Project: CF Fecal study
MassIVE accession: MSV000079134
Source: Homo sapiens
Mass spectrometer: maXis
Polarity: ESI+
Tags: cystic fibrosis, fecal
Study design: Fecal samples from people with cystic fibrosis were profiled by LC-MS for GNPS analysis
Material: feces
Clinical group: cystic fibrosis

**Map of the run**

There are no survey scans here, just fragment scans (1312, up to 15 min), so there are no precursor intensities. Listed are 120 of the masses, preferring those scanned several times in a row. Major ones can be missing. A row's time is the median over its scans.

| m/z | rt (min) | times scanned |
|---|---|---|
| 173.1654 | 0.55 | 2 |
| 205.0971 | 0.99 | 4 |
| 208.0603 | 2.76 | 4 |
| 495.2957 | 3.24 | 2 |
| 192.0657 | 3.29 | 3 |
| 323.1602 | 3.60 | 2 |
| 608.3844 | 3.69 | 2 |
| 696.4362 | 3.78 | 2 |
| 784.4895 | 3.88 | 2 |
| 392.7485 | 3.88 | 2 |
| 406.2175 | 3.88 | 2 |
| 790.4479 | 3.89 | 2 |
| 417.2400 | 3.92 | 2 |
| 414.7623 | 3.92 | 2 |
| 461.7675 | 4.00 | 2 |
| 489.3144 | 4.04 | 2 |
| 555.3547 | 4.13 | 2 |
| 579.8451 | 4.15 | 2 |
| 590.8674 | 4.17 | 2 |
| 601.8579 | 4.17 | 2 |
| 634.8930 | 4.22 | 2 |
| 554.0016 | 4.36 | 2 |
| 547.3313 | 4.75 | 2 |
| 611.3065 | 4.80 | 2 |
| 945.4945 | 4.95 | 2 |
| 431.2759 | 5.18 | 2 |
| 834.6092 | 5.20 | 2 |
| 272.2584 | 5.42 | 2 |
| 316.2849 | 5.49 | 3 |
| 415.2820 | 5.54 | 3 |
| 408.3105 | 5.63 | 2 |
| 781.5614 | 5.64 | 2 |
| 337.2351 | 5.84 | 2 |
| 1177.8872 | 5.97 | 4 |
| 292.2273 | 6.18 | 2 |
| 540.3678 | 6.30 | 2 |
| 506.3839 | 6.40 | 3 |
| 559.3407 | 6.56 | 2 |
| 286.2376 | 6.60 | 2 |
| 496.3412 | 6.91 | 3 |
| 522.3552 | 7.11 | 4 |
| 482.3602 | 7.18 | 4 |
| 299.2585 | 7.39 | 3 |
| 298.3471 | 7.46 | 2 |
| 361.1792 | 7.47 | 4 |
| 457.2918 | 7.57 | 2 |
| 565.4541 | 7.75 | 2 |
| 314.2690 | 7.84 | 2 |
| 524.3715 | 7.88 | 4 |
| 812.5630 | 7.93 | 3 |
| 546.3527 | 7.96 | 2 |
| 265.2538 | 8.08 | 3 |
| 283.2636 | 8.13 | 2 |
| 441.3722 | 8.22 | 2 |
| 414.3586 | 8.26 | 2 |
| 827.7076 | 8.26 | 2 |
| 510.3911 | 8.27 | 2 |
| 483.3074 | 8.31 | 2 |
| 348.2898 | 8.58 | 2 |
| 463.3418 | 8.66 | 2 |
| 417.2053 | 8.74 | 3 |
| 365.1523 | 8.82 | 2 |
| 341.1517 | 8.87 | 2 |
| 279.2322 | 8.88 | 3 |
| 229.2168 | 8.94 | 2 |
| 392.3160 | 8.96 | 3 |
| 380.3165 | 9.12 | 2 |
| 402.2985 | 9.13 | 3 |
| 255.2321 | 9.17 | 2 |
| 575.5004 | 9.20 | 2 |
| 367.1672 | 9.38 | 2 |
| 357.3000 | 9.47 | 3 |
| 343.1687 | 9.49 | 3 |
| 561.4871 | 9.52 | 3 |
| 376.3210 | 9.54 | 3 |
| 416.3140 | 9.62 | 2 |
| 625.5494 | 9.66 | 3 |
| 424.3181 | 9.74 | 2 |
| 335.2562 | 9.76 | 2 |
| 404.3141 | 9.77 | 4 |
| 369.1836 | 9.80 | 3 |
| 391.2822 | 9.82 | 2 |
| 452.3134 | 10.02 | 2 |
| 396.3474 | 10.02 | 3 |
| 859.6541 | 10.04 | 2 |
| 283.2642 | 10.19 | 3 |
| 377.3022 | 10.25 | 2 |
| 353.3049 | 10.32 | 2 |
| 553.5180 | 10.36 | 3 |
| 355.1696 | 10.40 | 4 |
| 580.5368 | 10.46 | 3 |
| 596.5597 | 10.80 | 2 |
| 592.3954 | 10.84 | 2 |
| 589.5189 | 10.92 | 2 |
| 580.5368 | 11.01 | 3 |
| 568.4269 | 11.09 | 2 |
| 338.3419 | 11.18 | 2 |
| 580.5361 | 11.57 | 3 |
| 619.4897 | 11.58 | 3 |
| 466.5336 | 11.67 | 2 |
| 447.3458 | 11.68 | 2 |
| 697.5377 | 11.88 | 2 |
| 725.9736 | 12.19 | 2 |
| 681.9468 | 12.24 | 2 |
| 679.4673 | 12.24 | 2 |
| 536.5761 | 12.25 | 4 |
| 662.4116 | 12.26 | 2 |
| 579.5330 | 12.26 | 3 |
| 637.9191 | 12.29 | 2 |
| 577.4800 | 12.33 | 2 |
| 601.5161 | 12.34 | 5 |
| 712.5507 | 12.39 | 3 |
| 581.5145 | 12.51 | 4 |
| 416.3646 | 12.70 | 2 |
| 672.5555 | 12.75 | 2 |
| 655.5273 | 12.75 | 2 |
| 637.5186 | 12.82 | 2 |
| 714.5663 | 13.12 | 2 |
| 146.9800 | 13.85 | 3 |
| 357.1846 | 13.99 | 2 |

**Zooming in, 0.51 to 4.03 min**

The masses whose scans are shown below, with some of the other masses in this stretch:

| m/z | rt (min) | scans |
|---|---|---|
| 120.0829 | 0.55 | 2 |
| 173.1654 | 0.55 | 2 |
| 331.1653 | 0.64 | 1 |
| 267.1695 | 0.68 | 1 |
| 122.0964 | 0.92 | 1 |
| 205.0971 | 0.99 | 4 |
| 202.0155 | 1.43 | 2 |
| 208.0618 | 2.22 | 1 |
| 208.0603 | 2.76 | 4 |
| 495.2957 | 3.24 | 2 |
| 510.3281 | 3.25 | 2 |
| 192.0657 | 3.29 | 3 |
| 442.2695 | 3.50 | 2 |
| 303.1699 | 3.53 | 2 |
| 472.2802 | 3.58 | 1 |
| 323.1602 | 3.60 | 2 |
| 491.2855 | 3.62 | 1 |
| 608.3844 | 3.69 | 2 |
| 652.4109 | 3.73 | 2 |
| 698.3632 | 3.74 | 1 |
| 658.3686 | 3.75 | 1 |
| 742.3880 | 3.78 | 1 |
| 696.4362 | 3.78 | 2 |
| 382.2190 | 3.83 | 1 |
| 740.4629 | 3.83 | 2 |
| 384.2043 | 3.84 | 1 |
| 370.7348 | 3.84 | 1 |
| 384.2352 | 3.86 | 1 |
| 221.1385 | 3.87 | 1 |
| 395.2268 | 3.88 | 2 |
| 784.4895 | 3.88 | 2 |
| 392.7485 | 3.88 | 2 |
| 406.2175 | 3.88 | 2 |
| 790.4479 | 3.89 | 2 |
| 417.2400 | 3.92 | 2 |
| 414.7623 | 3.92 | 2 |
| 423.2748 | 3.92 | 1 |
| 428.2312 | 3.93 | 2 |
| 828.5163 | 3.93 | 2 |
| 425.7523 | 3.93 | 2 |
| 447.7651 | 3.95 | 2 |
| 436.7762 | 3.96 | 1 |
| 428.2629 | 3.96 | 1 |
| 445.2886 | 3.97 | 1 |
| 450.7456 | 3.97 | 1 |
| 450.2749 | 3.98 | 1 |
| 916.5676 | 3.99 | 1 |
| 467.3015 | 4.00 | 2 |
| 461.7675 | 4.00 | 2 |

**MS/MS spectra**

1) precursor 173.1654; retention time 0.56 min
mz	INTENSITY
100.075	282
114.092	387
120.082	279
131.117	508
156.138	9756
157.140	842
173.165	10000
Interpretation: Ion C9H21N2O+, likely [M+H]+ of C9H20N2O; structure open.
Fragment ions: 173.165 C9H21N2O+ precursor; 156.138 C9H18NO+ loss of NH3

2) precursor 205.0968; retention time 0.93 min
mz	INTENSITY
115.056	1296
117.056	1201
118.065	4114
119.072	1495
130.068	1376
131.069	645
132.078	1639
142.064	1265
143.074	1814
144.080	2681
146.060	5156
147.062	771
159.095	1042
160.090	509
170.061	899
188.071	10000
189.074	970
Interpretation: Neutral formula C11H12N2O2 ([M+H]+); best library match Tryptophan, SMILES NC(Cc1c[nH]c2ccccc12)C(=O)O. Class: Organoheterocyclic compounds > Indoles and derivatives.
Fragment ions: 188.071 C11H10NO2+ loss of NH3; 146.060 C9H8NO+ loss of C2H5NO; 144.080 C10H10N+ loss of CH3NO2; 143.074 C10H9N+•; 142.064 C10H8N+ loss of CH5NO2; 118.065 C8H8N+ from *c1c[nH]c2ccccc12; 117.056 C8H7N+•

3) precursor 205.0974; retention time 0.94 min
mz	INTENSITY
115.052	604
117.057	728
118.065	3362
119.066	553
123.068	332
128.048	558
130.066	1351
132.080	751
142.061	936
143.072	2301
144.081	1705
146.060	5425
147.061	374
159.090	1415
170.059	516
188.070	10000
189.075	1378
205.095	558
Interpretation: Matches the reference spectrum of Tryptophan. Formula C11H12N2O2, ion [M+H]+, structure NC(Cc1c[nH]c2ccccc12)C(=O)O. Compound class: Organoheterocyclic compounds > Indoles and derivatives.
Fragment ions: 205.095 C11H13N2O2+ precursor; 188.070 C11H10NO2+ loss of NH3; 170.059 C11H8NO+ loss of H2O + NH3; 146.060 C9H8NO+ loss of C2H5NO; 144.081 C10H10N+ loss of CH3NO2; 132.080 C9H10N+ from *Cc1c[nH]c2ccccc12; 130.066 C9H8N+ indolylmethyl (quinolinium); 118.065 C8H8N+ from *c1c[nH]c2ccccc12

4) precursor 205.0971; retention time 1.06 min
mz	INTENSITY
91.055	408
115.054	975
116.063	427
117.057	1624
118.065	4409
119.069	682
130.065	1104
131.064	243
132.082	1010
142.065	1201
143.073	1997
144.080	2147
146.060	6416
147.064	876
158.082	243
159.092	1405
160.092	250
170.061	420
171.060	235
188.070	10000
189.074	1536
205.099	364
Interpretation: [M+H]+ of Tryptophan (C11H12N2O2); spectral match. NC(Cc1c[nH]c2ccccc12)C(=O)O Isomers are not excluded. (Indoles and derivatives).
Fragment ions: 205.099 C11H13N2O2+ precursor; 188.070 C11H10NO2+ loss of NH3; 170.061 C11H8NO+ loss of H2O + NH3; 159.092 C10H11N2+ tryptophan immonium; 146.060 C9H8NO+ loss of C2H5NO; 143.073 C10H9N+•; 142.065 C10H8N+ loss of CH5NO2; 132.082 C9H10N+ from *Cc1c[nH]c2ccccc12; 130.065 C9H8N+ indolylmethyl (quinolinium); 118.065 C8H8N+ from *c1c[nH]c2ccccc12; 117.057 C8H7N+•; 115.054 C9H7+ loss of C2H6N2O2; 91.055 C7H7+ loss of C4H6N2O2

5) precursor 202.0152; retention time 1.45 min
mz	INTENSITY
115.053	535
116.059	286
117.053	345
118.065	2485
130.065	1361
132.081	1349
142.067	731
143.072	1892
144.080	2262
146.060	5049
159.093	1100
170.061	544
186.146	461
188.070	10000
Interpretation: No annotation.

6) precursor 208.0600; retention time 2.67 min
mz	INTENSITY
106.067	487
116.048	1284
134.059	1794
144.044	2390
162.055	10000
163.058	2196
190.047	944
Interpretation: Precursor loses CH2O2 to 162.055, CH2O2 + H2O to 144.044, C2H2O3 to 134.059. Ranked ion formulas (unconfirmed): C10H10NO4+ 0.94. The first would be C10H9NO4 as [M+H]+. Under C10H10NO4+: assigned product ions: 162.055 C9H8NO2+, 144.044 C9H6NO+.

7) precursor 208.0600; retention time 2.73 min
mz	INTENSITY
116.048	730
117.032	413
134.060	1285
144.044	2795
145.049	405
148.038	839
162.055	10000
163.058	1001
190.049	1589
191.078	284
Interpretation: Ion C10H10NO4+, likely [M+H]+ of C10H9NO4; structure open. Likely class: Indoles and derivatives.
Candidates for C10H9NO4 [M+H]+, with the chance of each: 2-(7-hydroxy-2-oxo-1,3-dihydroindol-3-yl)acetic acid, O=C(O)CC1C(=O)Nc2c(O)cccc21 (0.14); 2-(6-hydroxy-2-oxo-1,3-dihydroindol-3-yl)acetic acid, O=C(O)CC1C(=O)Nc2cc(O)ccc21 (0.05); 2-(5-hydroxy-2-oxo-1,3-dihydroindol-3-yl)acetic acid, O=C(O)CC1C(=O)Nc2ccc(O)cc21 (in silico) (0.03); none of these (0.78)
Fragment ions: 190.049 C10H8NO3+ loss of H2O; 162.055 C9H8NO2+ loss of CH2O2; 144.044 C9H6NO+ loss of CH2O2 + H2O; 134.060 C8H8NO+ loss of C2H2O3

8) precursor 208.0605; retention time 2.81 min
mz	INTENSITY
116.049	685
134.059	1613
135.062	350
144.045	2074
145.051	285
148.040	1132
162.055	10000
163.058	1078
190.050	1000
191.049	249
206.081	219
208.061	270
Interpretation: Ion C10H10NO4+, likely [M+H]+ of C10H9NO4; structure open. Likely class: Indoles and derivatives.
Candidates for C10H9NO4 [M+H]+, with the chance of each: 2-(7-hydroxy-2-oxo-1,3-dihydroindol-3-yl)acetic acid, O=C(O)CC1C(=O)Nc2c(O)cccc21 (0.14); 2-(6-hydroxy-2-oxo-1,3-dihydroindol-3-yl)acetic acid, O=C(O)CC1C(=O)Nc2cc(O)ccc21 (0.05); 2-(5-hydroxy-2-oxo-1,3-dihydroindol-3-yl)acetic acid, O=C(O)CC1C(=O)Nc2ccc(O)cc21 (in silico) (0.03); none of these (0.78)
Fragment ions: 208.061 C10H10NO4+ precursor; 190.050 C10H8NO3+ loss of H2O; 162.055 C9H8NO2+ loss of CH2O2; 144.045 C9H6NO+ loss of CH2O2 + H2O; 134.059 C8H8NO+ loss of C2H2O3; 116.049 C8H6N+ loss of C2H4O4

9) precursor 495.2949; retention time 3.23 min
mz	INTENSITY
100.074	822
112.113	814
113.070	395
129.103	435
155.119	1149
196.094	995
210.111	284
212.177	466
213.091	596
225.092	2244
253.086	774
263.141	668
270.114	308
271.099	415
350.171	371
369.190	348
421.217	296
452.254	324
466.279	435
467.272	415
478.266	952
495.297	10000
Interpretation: Ion C28H39N4O4+, likely [M+H]+ of C28H38N4O4; structure open. This scan alone may not settle the call.
Fragment ions: 495.297 C28H39N4O4+ precursor; 452.254 C26H34N3O4+ loss of C2H5N; 350.171 C20H22N4O2+•; 271.099 C17H11N4+; 270.114 C16H16NO3+; 263.141 C14H19N2O3+; 253.086 C16H13O3+; 225.092 C15H13O2+; 213.091 C14H13O2+; 112.113 C7H14N+

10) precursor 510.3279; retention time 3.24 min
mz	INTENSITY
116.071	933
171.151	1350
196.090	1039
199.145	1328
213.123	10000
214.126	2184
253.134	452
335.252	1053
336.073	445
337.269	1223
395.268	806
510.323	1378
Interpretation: [M+H]+ of C25H43N5O6; probably CC(C)C(N)C(=O)NC(C(=O)NC(C(=O)N1CCCC1C(=O)N1CCCC1C(=O)O)C(C)C)C(C)C or a near isomer. Likely class: Polypeptides.
Fragment ions: 510.323 C25H44N5O6+ precursor; 337.269 C16H37N2O5+ loss of C9H7N3O; 253.134 C16H17N2O+; 213.123 C10H17N2O3+; 199.145 C10H19N2O2+; 196.090 C14H12O+•; 116.071 C5H10NO2+

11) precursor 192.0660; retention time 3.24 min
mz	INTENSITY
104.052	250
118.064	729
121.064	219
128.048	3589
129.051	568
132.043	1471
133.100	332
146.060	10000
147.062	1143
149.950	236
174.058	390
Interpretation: [M+H]+ of (2-oxo-2,3-dihydro-1H-indol-3-yl)acetic acid (C10H9NO3); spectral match. O=C(O)CC1C(O)=Nc2ccccc21 Alternative with the same formula: O=C(O)Cc1c(O)[nH]c2ccccc12. (Organoheterocyclic compounds > Indoles and derivatives).
Fragment ions: 146.060 C9H8NO+ loss of CH2O2

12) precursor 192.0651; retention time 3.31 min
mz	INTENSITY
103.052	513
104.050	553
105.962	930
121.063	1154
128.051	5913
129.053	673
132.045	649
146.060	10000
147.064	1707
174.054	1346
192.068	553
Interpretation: Best ion formula, uncertain: C10H10NO3+. This spectrum alone may not be enough to confirm it.
Candidates for C10H9NO3 [M+H]+, with the chance of each: (2-oxo-2,3-dihydro-1H-indol-3-yl)acetic acid, O=C(O)CC1C(O)=Nc2ccccc21 (0.29); 5-hydroxyindole-3-acetic acid, O=C(O)Cc1c[nH]c2ccc(O)cc12 (0.05); none of these (0.66)
Fragment ions: 174.054 C10H8NO2+ loss of H2O; 146.060 C9H8NO+ loss of CH2O2; 132.045 C8H6NO+ loss of C2H4O2; 104.050 C7H6N+ loss of C3H4O3

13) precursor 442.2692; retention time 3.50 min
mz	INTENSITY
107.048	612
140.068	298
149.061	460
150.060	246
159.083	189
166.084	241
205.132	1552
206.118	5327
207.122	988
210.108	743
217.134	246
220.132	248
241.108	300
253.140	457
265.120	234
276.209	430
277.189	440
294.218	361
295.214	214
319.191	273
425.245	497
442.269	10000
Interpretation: Ion C25H36N3O4+, likely [M+H]+ of C25H35N3O4; structure open. Likely class: Phenols.
Candidates for C25H35N3O4 [M+H]+, with the chance of each: NCCCCN(CCCNC(=O)CCc1ccc(O)cc1)C(=O)CCc1ccc(O)cc1 (in silico) (0.11); O=C(CCc1ccc(O)cc1)NCCCCNCCCNC(=O)CCc1ccc(O)cc1 (in silico) (0.05); none of these (0.84)
Fragment ions: 442.269 C25H36N3O4+ precursor; 425.245 C25H33N2O4+ loss of NH3; 319.191 C19H27O4+ loss of C6H9N3; 294.218 C16H28N3O2+ loss of C9H8O2; 265.120 C13H17N2O4+ loss of C12H19N; 220.132 C13H18NO2+; 217.134 C13H17N2O+; 206.118 C12H16NO2+; 107.048 C7H7O+

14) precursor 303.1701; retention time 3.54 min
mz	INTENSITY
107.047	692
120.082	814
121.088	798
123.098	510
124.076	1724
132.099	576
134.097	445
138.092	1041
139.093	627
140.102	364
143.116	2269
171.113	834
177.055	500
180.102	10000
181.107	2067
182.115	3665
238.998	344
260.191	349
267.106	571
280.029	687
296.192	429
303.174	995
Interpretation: Best ion formula, uncertain: C17H23N2O3+. This spectrum alone may not be enough to confirm it.
Candidates for C17H22N2O3 [M+H]+, with the chance of each: CCC1=C(C)C(=O)NC1=Cc1[nH]c(C)c(CCC(=O)O)c1C (0.11); none of these (0.89)
Fragment ions: 180.102 C10H14NO2+ loss of C7H9NO; 177.055 C10H9O3+ loss of C7H14N2; 171.113 C8H15N2O2+ loss of C9H8O; 134.097 C9H12N+ loss of C8H11NO3; 124.076 C7H10NO+ loss of C10H13NO2; 120.082 C8H10N+ loss of C9H13NO3

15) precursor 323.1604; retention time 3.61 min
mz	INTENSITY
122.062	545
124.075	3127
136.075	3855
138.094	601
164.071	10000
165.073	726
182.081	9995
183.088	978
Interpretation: Best ion formula, uncertain: C16H23N2O5+.
Fragment ions: 182.081 C9H12NO3+ loss of C7H11NO2; 164.071 C9H10NO2+ loss of C7H13NO3; 136.075 C8H10NO+ loss of C8H13NO4; 124.075 C7H10NO+ loss of C9H13NO4

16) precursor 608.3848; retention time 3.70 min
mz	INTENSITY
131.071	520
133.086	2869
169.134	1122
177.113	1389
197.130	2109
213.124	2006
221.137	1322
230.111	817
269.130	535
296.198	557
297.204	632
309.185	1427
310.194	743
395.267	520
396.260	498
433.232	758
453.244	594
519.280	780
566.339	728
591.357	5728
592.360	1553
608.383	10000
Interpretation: [M+NH4]+ of C26H54O14; best candidate, uncertain: HO-PEG13-OH, OCCOCCOCCOCCOCCOCCOCCOCCOCCOCCOCCOCCOCCO.
Candidates for C26H54O14 [M+NH4]+, with the chance of each: HO-PEG13-OH, OCCOCCOCCOCCOCCOCCOCCOCCOCCOCCOCCOCCOCCO (0.70); none of these (0.30)
Fragment ions: 608.383 C26H58NO14+ precursor; 591.357 C26H55O14+ loss of NH3; 310.194 C21H26O2+•; 309.185 C21H25O2+; 297.204 C17H29O4+; 177.113 C8H17O4+; 133.086 C6H13O3+; 131.071 C6H11O3+

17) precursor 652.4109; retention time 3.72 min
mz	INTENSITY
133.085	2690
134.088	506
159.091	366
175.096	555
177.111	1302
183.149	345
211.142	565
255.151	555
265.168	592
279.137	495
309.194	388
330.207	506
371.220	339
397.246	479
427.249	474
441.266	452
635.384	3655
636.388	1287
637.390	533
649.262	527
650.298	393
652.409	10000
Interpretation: [M+NH4]+ of C28H58O15, probably HO-PEG14-OH, OCCOCCOCCOCCOCCOCCOCCOCCOCCOCCOCCOCCOCCOCCO. This scan alone may not settle the call.
Candidates for C28H58O15 [M+NH4]+, with the chance of each: HO-PEG14-OH, OCCOCCOCCOCCOCCOCCOCCOCCOCCOCCOCCOCCOCCOCCO (0.72); none of these (0.28)
Fragment ions: 652.409 C28H62NO15+ precursor; 635.384 C28H59O15+ loss of NH3; 330.207 C20H28NO3+; 309.194 C17H27NO4+•; 279.137 C19H19O2+; 265.168 C15H23NO3+•; 177.111 C8H17O4+ from *CCOCCOCCOCCO; 175.096 C8H15O4+; 133.085 C6H13O3+ from *CCOCCOCCO

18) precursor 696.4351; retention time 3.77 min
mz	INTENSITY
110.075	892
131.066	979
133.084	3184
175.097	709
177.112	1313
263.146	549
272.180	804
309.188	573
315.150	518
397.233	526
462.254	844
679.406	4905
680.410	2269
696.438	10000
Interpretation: Best ion formula, uncertain: C30H66NO16+. This scan alone may not settle the call.

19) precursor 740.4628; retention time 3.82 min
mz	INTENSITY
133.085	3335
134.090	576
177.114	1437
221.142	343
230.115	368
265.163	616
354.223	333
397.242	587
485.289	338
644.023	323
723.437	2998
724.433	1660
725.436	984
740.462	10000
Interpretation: Ion formula C32H70NO17+; adduct and structure open. Likely class: Organooxygen compounds.
Fragment ions: 740.462 C32H70NO17+ precursor; 724.433 C31H66NO17+ loss of CH4; 723.437 C32H67O17+ loss of NH3; 397.242 C18H37O9+; 354.223 C26H28N+; 265.163 C12H25O6+; 221.142 C13H19NO2+•; 177.114 C11H15NO+•; 133.085 C6H13O3+

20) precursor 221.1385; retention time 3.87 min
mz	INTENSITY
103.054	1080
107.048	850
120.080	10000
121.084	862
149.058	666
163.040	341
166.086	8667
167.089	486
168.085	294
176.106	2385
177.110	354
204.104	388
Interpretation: Fragments with one fitting formula: 120.080 C8H10N+. Commonly read as 120.080 (phenylalanine immonium), though other structures fit.

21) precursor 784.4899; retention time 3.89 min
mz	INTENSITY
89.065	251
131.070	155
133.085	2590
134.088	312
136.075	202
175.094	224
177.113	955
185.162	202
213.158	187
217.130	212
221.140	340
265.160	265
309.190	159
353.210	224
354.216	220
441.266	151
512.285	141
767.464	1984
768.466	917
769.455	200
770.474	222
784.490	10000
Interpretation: Ion C34H74NO18+, likely [M+NH4]+ of C34H70O18; structure open. Likely class: Organooxygen compounds.
Fragment ions: 784.490 C34H74NO18+ precursor; 767.464 C34H71O18+ loss of NH3; 353.210 C23H29O3+; 309.190 C14H29O7+; 221.140 C13H19NO2+•; 177.113 C8H17O4+; 133.085 C6H13O3+; 131.070 C6H11O3+

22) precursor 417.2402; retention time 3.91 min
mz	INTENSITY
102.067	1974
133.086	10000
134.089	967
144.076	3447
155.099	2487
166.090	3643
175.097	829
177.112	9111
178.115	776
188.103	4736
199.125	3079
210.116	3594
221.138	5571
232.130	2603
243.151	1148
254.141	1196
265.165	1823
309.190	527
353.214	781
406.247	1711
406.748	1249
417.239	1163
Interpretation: Fragments with one fitting formula: 144.076 C5H10N3O2+. Ranked ion formulas (unconfirmed): C21H38O6P+ 0.42.

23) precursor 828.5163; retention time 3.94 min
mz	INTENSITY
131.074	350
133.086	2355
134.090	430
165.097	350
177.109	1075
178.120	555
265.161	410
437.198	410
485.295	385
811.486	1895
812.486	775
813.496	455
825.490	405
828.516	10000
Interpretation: Best ion formula, uncertain: C36H78NO19+. This scan alone may not settle the call.
Fragment ions: 828.516 C36H78NO19+ precursor; 812.486 C35H74NO19+ loss of CH4; 811.486 C36H75O19+ loss of NH3; 437.198 C26H29O6+; 133.086 C6H13O3+

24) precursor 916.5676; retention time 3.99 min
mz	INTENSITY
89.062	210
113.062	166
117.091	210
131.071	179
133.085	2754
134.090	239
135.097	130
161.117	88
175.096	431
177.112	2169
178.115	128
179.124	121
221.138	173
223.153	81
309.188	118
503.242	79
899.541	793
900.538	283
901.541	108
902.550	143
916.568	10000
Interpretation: Best ion formula, uncertain: C40H86NO21+. Likely class: Organooxygen compounds.
Candidates for C40H82O21 [M+NH4]+, with the chance of each: OCCOCCOCCOCCOCCOCCOCCOCCOCCOCCOCCOCCOCCOCCOCCOCCOCCOCCOCCOCCO (0.47); none of these (0.53)
Fragment ions: 916.568 C40H86NO21+ precursor; 900.538 C39H82NO21+ loss of CH4; 899.541 C40H83O21+ loss of NH3; 221.138 C10H21O5+; 177.112 C8H17O4+; 175.096 C8H15O4+; 133.085 C6H13O3+; 131.071 C6H11O3+; 117.091 C6H13O2+

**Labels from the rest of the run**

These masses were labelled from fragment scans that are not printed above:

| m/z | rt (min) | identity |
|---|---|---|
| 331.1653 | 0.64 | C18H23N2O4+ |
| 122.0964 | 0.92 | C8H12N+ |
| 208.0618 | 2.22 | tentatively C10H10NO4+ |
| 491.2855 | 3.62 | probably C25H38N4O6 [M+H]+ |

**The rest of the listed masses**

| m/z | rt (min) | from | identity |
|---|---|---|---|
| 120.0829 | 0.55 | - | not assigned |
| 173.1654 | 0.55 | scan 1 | probably C9H20N2O [M+H]+ |
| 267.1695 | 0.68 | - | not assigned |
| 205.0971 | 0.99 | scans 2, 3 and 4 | putatively Tryptophan, C11H12N2O2 [M+H]+ |
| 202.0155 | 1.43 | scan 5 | not assigned |
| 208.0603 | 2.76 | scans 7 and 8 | probably C10H9NO4 [M+H]+ |
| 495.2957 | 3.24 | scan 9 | probably C28H38N4O4 [M+H]+ |
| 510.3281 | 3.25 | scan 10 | likely CC(C)C(N)C(=O)NC(C(=O)NC(C(=O)N1CCCC1C(=O)N1CCCC1C(=O)O)C(C)C)C(C)C or an isomer, C25H43N5O6 [M+H]+ |
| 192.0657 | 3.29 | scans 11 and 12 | putatively (2-oxo-2,3-dihydro-1H-indol-3-yl)acetic acid or an isomer, C10H9NO3 [M+H]+ |
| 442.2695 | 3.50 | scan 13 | probably C25H35N3O4 [M+H]+ |
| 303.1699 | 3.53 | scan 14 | tentatively C17H23N2O3+ |
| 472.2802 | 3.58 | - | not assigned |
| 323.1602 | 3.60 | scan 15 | tentatively C16H23N2O5+ |
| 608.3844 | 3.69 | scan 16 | tentatively HO-PEG13-OH, C26H54O14 [M+NH4]+, usually a lab contaminant |
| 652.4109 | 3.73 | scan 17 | likely HO-PEG14-OH, C28H58O15 [M+NH4]+, usually a lab contaminant |
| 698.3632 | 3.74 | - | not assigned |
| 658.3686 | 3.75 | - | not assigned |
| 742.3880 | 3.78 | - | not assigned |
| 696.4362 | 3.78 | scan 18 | tentatively C30H66NO16+, in a PEG-type series, so probably a contaminant |
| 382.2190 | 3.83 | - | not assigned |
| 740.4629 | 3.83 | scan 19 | C32H70NO17+, in a PEG-type series, so probably a contaminant |
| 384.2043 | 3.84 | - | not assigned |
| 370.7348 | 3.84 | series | likely a PEG-type polymer or detergent, in a series 44.026 Da apart in neutral mass |
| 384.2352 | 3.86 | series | likely a PEG-type polymer or detergent, in a series 44.026 Da apart in neutral mass |
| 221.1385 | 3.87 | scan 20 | not assigned |
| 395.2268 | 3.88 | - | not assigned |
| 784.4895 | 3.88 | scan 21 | probably C34H70O18 [M+NH4]+, in a PEG-type series, so probably a contaminant |
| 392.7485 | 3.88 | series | likely a PEG-type polymer or detergent, in a series 44.026 Da apart in neutral mass |
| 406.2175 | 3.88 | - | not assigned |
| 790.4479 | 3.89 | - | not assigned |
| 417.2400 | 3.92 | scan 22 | not assigned |
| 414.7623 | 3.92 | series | likely a PEG-type polymer or detergent, in a series 44.026 Da apart in neutral mass |
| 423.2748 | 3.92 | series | likely a PEG-type polymer or detergent, in a series 44.026 Da apart in neutral mass |
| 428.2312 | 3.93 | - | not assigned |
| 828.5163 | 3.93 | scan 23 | tentatively C36H78NO19+, in a PEG-type series, so probably a contaminant |
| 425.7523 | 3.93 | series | likely a PEG-type polymer or detergent, in a series 44.026 Da apart in neutral mass |
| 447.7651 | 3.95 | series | likely a PEG-type polymer or detergent, in a series 44.026 Da apart in neutral mass |
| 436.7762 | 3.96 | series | likely a PEG-type polymer or detergent, in a series 44.026 Da apart in neutral mass |
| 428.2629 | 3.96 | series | likely a PEG-type polymer or detergent, in a series 44.026 Da apart in neutral mass |
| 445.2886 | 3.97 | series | likely a PEG-type polymer or detergent, in a series 44.026 Da apart in neutral mass |
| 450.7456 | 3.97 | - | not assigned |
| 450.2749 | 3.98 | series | likely a PEG-type polymer or detergent, in a series 44.026 Da apart in neutral mass |
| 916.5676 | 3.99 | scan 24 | tentatively C40H86NO21+, in a PEG-type series, so probably a contaminant |
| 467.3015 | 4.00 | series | likely a PEG-type polymer or detergent, in a series 44.026 Da apart in neutral mass |
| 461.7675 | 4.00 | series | likely a PEG-type polymer or detergent, in a series 44.026 Da apart in neutral mass |